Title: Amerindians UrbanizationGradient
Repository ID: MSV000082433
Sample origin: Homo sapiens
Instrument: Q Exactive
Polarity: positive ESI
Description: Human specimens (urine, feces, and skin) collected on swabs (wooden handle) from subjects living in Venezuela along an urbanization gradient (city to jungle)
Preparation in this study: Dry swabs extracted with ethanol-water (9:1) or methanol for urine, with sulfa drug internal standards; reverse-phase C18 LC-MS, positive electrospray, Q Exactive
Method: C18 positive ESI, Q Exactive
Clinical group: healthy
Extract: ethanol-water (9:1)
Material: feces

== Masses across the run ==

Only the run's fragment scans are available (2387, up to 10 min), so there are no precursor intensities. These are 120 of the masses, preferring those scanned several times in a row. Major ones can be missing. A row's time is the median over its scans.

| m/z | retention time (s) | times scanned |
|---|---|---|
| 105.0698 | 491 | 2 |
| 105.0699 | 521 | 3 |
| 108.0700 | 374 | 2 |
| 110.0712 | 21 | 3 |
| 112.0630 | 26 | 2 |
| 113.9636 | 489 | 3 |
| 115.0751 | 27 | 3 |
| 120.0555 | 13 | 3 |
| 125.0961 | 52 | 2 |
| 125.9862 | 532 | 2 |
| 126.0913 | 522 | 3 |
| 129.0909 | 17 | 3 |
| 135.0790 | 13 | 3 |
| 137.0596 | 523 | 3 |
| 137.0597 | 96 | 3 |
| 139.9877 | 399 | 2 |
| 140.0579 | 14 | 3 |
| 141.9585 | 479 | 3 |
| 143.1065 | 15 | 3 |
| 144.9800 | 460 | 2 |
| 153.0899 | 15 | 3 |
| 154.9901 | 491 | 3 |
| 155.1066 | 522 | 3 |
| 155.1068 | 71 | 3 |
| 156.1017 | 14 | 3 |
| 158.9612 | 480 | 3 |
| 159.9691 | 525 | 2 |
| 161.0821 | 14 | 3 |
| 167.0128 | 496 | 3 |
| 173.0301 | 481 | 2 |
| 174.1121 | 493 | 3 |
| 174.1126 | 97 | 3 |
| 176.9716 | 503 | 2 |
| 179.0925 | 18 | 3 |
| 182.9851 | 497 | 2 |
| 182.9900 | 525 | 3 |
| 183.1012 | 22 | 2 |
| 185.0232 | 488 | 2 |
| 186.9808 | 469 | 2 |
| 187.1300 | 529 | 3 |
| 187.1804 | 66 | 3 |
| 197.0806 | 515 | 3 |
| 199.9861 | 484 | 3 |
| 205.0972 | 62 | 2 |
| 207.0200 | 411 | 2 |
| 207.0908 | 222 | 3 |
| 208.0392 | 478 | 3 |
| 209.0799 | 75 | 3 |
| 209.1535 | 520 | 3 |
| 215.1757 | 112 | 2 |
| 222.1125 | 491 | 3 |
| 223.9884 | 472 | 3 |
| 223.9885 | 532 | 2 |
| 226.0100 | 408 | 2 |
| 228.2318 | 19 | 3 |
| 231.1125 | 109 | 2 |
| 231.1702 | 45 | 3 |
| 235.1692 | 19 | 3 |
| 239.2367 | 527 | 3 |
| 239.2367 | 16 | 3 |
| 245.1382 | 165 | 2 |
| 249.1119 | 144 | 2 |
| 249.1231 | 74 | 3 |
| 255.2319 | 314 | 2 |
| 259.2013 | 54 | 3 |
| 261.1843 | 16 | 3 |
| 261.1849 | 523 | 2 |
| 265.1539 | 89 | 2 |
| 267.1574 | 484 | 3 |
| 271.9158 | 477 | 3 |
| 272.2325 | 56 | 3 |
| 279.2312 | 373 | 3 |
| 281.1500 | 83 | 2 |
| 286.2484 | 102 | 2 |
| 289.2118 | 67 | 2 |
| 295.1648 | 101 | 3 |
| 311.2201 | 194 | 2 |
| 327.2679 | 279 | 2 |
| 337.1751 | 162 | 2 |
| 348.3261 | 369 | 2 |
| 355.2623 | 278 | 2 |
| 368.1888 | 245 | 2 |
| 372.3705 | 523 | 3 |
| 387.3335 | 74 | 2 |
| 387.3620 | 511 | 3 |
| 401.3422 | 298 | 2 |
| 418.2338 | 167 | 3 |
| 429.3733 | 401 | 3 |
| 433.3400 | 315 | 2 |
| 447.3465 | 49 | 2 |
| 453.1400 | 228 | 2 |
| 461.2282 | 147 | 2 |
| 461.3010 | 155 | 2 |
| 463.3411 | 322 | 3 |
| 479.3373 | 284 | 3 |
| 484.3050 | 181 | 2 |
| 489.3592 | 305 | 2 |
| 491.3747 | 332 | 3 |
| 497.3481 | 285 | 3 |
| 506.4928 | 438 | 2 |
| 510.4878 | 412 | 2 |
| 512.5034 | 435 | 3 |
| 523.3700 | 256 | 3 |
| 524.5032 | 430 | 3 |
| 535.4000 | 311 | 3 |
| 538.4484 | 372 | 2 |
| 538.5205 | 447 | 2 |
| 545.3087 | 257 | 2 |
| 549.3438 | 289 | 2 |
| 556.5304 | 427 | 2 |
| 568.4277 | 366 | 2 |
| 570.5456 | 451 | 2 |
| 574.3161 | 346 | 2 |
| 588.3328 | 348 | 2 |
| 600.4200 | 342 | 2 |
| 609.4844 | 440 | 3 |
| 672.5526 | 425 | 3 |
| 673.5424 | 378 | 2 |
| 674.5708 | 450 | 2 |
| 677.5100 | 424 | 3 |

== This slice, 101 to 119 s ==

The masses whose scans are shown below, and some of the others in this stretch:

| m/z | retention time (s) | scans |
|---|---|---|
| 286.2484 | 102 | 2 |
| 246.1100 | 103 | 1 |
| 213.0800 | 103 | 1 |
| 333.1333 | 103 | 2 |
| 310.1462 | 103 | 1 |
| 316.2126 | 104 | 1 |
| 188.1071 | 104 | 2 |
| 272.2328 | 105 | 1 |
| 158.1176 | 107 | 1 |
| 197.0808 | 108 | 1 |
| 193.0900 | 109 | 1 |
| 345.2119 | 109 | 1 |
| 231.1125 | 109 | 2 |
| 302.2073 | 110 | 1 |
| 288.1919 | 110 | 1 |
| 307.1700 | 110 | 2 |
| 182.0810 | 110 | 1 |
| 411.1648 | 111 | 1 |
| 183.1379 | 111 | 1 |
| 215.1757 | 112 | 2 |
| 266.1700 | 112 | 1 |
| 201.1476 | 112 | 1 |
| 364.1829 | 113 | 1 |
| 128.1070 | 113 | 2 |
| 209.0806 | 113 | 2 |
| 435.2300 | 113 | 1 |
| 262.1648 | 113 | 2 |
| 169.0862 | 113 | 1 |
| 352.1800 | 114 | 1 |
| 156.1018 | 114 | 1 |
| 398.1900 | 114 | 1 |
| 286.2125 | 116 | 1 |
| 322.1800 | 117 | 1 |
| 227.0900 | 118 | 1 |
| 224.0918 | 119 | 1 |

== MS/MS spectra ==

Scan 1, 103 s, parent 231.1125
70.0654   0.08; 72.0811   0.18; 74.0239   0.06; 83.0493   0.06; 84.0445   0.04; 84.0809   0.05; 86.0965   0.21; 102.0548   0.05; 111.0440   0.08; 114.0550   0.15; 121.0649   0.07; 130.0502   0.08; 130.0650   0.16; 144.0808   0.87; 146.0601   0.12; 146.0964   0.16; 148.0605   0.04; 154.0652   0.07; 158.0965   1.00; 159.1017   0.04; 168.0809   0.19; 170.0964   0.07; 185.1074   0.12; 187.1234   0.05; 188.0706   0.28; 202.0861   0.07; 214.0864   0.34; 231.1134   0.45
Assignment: Neutral losses: H3N (ammonia) to 214.0864. C13H14N2O2, [M+H]+: Tetrahydroharman-3-carboxylic acid or an isomer (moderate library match). CC1NC(C(=O)O)Cc2c1[nH]c1ccccc21

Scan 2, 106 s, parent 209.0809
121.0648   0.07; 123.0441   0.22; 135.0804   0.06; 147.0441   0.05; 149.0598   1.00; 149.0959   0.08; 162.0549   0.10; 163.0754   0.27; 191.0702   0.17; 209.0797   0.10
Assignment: Assigned product ions: 163.0754 C10H11O2+, 149.0598 C9H9O2+. Ion formula C11H13O4+; adduct and structure open.

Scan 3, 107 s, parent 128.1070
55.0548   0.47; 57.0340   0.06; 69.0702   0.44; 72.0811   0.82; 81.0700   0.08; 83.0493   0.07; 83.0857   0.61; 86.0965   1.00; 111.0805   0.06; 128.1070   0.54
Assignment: Peaks explained: 86.0965 C5H12N+, 72.0811 C4H10N+. Ion formula C7H14NO+; adduct and structure open.
Possible structures (probability): 3-Amino-5-methylhexanoic acid, CC(C)CC(N)CC(=O)O as [M+H-H2O]+: 24% | 4-butylazetidin-2-one, CCCCC1CC(=O)N1 as [M+H]+: 5% | 3-Amino-4-methylhexanoic acid, CCC(C)C(N)CC(=O)O as [M+H-H2O]+: 4% | 4-(2-methylpropyl)azetidin-2-one, CC(C)CC1CC(=O)N1 as [M+H]+: 3% | not listed: 64%

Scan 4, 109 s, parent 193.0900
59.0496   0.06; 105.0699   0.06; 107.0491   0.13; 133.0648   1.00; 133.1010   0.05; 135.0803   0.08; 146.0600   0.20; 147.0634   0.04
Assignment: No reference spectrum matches. No formula scored well. By mass alone: 133.1010 C10H13+, 59.0496 C3H7O+.

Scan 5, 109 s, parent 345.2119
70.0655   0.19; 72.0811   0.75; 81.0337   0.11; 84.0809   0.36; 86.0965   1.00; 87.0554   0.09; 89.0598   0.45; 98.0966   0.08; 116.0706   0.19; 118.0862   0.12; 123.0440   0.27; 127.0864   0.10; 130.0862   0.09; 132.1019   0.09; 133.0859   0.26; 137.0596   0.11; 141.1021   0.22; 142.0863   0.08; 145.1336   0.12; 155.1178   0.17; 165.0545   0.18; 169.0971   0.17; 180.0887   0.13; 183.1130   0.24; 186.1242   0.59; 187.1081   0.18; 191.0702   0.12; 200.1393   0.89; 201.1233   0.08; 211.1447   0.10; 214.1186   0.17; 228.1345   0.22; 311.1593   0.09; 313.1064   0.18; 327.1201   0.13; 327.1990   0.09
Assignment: Fragments: 200.1393 C9H18N3O2+, 86.0965 C5H12N+. Ion C15H29N4O5+, likely [M+H]+ of C15H28N4O5; structure open.

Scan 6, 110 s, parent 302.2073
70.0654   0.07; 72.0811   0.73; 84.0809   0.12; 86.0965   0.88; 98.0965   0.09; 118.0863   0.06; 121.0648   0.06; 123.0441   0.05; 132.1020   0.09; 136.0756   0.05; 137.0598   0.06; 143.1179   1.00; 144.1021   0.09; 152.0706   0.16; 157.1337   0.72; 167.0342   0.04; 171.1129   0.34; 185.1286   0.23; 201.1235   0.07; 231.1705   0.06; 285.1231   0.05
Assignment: Fragments: 143.1179 C7H15N2O+, 86.0965 C5H12N+, 72.0811 C4H10N+. Ion C14H28N3O4+, likely [M+H]+ of C14H27N3O4; structure open.
Possible structures for C14H27N3O4 [M+H]+ (probability): Ala-Val-Ile, CCC(C)C(NC(=O)C(NC(=O)C(C)N)C(C)C)C(=O)O: 17% | Ala-Val-Leu, CC(C)CC(NC(=O)C(NC(=O)C(C)N)C(C)C)C(=O)O: 12% | not listed: 71%

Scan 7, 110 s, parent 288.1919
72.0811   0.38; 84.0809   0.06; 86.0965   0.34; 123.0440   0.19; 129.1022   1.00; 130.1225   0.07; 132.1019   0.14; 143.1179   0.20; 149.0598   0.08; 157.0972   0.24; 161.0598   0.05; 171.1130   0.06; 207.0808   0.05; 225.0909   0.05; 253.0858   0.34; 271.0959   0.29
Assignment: Fragment formulas: 157.0972 C7H13N2O2+, 143.1179 C7H15N2O+, 129.1022 C6H13N2O+, 123.0440 C7H7O2+, 86.0965 C5H12N+, 72.0811 C4H10N+. Ion C13H26N3O4+, likely [M+H]+ of C13H25N3O4; structure open. Class: Carboxylic acids and derivatives.
Possible structures for C13H25N3O4 [M+H]+ (probability): Gly-Val-Leu, CC(C)CC(NC(=O)C(NC(=O)CN)C(C)C)C(=O)O: 31% | Gly-Val-Ile, CCC(C)C(NC(=O)C(NC(=O)CN)C(C)C)C(=O)O: 7% | not listed: 62%

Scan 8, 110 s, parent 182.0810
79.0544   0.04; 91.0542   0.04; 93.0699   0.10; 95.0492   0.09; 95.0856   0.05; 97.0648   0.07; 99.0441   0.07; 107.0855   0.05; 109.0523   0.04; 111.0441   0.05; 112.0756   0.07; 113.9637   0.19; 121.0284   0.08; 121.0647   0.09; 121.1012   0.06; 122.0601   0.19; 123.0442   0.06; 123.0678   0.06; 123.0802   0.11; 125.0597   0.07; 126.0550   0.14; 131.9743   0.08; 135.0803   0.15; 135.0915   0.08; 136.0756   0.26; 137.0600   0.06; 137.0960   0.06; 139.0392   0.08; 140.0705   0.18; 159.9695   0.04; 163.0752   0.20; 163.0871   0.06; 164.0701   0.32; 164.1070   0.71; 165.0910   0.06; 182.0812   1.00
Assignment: Peaks explained: 164.0701 C9H10NO2+, 140.0705 C7H10NO2+, 136.0756 C8H10NO+, 122.0601 C7H8NO+. Ion formula C9H12NO3+; adduct and structure open.
Possible structures for C9H11NO3 [M+H]+ (probability): CC(=O)NC1=CC(C)(O)C=CC1=O: 14% | not listed: 86%

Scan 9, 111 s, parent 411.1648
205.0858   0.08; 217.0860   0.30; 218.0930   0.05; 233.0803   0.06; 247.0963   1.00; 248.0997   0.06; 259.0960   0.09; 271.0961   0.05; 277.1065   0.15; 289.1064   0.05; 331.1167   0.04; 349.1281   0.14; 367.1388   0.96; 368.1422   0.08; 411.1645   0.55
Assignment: Assigned product ions: 367.1388 C18H23O8+, 277.1065 C15H17O5+, 247.0963 C14H15O4+, 217.0860 C13H13O3+. Best ion formula, uncertain: C20H27O9+.
Possible structures for C20H26O9 [M+H]+ (probability): 7-O-Methylaloesinol, COc1cc(C)c2c(=O)cc(CC(C)O)oc2c1C1OC(CO)C(O)C(O)C1O: 10% | COc1cc2oc(CC(C)O)cc(=O)c2c(C)c1C1OC(CO)C(O)C(O)C1O: 7% | not listed: 83%

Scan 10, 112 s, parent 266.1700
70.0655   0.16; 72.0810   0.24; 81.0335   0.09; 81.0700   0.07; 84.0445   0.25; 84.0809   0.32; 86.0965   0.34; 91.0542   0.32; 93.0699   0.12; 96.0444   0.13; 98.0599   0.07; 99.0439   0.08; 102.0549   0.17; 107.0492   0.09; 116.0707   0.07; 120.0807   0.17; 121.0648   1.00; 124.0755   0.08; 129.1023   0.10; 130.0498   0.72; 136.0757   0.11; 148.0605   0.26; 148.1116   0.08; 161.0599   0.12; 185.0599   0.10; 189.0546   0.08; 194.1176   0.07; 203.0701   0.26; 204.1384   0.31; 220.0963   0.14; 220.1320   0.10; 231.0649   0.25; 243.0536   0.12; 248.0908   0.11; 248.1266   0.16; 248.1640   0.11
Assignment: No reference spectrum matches. No formula scored well. By mass alone: 102.0549 C4H8NO2+, 91.0542 C7H7+, 86.0965 C5H12N+, 84.0809 C5H10N+, 72.0810 C4H10N+.

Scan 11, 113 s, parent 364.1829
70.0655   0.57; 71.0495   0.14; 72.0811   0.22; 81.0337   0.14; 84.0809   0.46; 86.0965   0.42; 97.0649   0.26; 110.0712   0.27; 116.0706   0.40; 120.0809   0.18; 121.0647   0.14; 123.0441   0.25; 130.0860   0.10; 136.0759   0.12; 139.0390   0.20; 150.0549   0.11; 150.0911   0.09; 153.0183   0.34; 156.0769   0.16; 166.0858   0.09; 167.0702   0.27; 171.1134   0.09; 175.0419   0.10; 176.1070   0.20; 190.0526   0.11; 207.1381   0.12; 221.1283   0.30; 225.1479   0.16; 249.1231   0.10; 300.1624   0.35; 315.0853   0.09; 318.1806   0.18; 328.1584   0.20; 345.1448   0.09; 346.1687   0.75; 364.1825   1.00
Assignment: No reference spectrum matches. No formula scored well. By mass alone: 116.0706 C5H10NO2+, 86.0965 C5H12N+, 84.0809 C5H10N+, 72.0811 C4H10N+, 70.0655 C4H8N+.

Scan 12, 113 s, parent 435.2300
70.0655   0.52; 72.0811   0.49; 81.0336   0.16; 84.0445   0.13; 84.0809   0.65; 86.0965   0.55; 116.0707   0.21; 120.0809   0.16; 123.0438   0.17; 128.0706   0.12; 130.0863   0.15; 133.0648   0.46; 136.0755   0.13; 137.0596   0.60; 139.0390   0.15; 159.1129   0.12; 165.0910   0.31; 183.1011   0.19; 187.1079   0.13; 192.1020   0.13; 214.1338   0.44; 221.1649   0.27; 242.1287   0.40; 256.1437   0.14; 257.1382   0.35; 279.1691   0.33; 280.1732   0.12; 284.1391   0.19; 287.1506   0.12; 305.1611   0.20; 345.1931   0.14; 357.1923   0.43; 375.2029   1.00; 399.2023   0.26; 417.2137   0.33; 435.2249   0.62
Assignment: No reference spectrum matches. No formula scored well. By mass alone: 116.0707 C5H10NO2+, 86.0965 C5H12N+, 84.0809 C5H10N+, 72.0811 C4H10N+, 70.0655 C4H8N+.

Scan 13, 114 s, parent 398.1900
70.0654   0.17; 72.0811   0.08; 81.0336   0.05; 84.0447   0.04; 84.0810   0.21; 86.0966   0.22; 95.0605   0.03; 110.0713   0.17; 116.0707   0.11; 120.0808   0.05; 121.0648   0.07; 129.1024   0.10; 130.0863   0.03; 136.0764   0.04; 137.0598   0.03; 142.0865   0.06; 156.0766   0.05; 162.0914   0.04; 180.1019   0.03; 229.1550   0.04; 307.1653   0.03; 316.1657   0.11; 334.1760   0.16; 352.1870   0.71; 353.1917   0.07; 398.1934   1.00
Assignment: Fragments: 352.1870 C17H26N3O5+, 86.0966 C5H12N+, 84.0810 C5H10N+, 70.0654 C4H8N+. Best ion formula, uncertain: C18H28N3O7+.

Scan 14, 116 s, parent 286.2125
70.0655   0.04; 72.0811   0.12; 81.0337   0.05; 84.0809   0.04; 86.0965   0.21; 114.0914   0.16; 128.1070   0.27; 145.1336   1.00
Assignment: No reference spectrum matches. Candidate ion formulas, none certain: C14H28N3O3+ 0.28. By mass alone: 86.0965 C5H12N+, 72.0811 C4H10N+.

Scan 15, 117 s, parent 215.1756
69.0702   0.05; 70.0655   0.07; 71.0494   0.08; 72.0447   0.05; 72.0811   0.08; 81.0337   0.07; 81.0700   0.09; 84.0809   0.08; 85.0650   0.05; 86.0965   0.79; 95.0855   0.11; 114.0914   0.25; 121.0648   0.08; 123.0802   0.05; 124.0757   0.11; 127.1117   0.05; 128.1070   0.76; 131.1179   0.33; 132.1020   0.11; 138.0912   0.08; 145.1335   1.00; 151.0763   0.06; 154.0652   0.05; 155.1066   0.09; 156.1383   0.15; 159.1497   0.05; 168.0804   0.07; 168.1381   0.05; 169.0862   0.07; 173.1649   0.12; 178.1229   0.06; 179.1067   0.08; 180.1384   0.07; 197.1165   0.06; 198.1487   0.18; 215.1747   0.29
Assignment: Peaks explained: 145.1335 C7H17N2O+, 131.1179 C6H15N2O+, 128.1070 C7H14NO+, 86.0965 C5H12N+. Ion formula C11H23N2O2+; adduct and structure open. Class: Carboxylic acids and derivatives.

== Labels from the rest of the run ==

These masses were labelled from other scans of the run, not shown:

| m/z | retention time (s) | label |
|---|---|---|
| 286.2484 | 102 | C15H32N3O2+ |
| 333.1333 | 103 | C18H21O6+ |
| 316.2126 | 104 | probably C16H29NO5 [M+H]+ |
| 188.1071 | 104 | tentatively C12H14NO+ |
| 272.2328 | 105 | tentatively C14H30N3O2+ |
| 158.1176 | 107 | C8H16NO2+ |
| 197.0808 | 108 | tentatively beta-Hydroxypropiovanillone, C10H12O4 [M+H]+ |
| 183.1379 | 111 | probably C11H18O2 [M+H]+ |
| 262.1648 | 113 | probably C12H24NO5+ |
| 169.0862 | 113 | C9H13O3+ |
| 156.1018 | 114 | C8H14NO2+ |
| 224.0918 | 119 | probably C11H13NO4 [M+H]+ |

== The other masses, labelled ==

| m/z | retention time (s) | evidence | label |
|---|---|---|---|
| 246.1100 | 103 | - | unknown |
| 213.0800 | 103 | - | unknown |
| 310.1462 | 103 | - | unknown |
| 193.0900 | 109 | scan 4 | unknown |
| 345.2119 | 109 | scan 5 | probably C15H28N4O5 [M+H]+ |
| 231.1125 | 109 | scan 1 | tentatively Tetrahydroharman-3-carboxylic acid or an isomer, C13H14N2O2 [M+H]+ |
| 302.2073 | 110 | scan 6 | probably C14H27N3O4 [M+H]+ |
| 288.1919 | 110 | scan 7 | probably C13H25N3O4 [M+H]+ |
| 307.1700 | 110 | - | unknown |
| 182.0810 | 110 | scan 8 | C9H12NO3+ |
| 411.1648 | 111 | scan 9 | tentatively C20H27O9+ |
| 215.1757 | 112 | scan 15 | C11H23N2O2+ |
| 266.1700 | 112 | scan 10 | unknown |
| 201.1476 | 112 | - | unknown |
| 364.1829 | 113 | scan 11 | unknown |
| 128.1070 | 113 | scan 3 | C7H14NO+ |
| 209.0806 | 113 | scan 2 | C11H13O4+ |
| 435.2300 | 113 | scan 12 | unknown |
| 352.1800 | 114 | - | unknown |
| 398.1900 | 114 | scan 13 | tentatively C18H28N3O7+ |
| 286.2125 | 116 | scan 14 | unknown |
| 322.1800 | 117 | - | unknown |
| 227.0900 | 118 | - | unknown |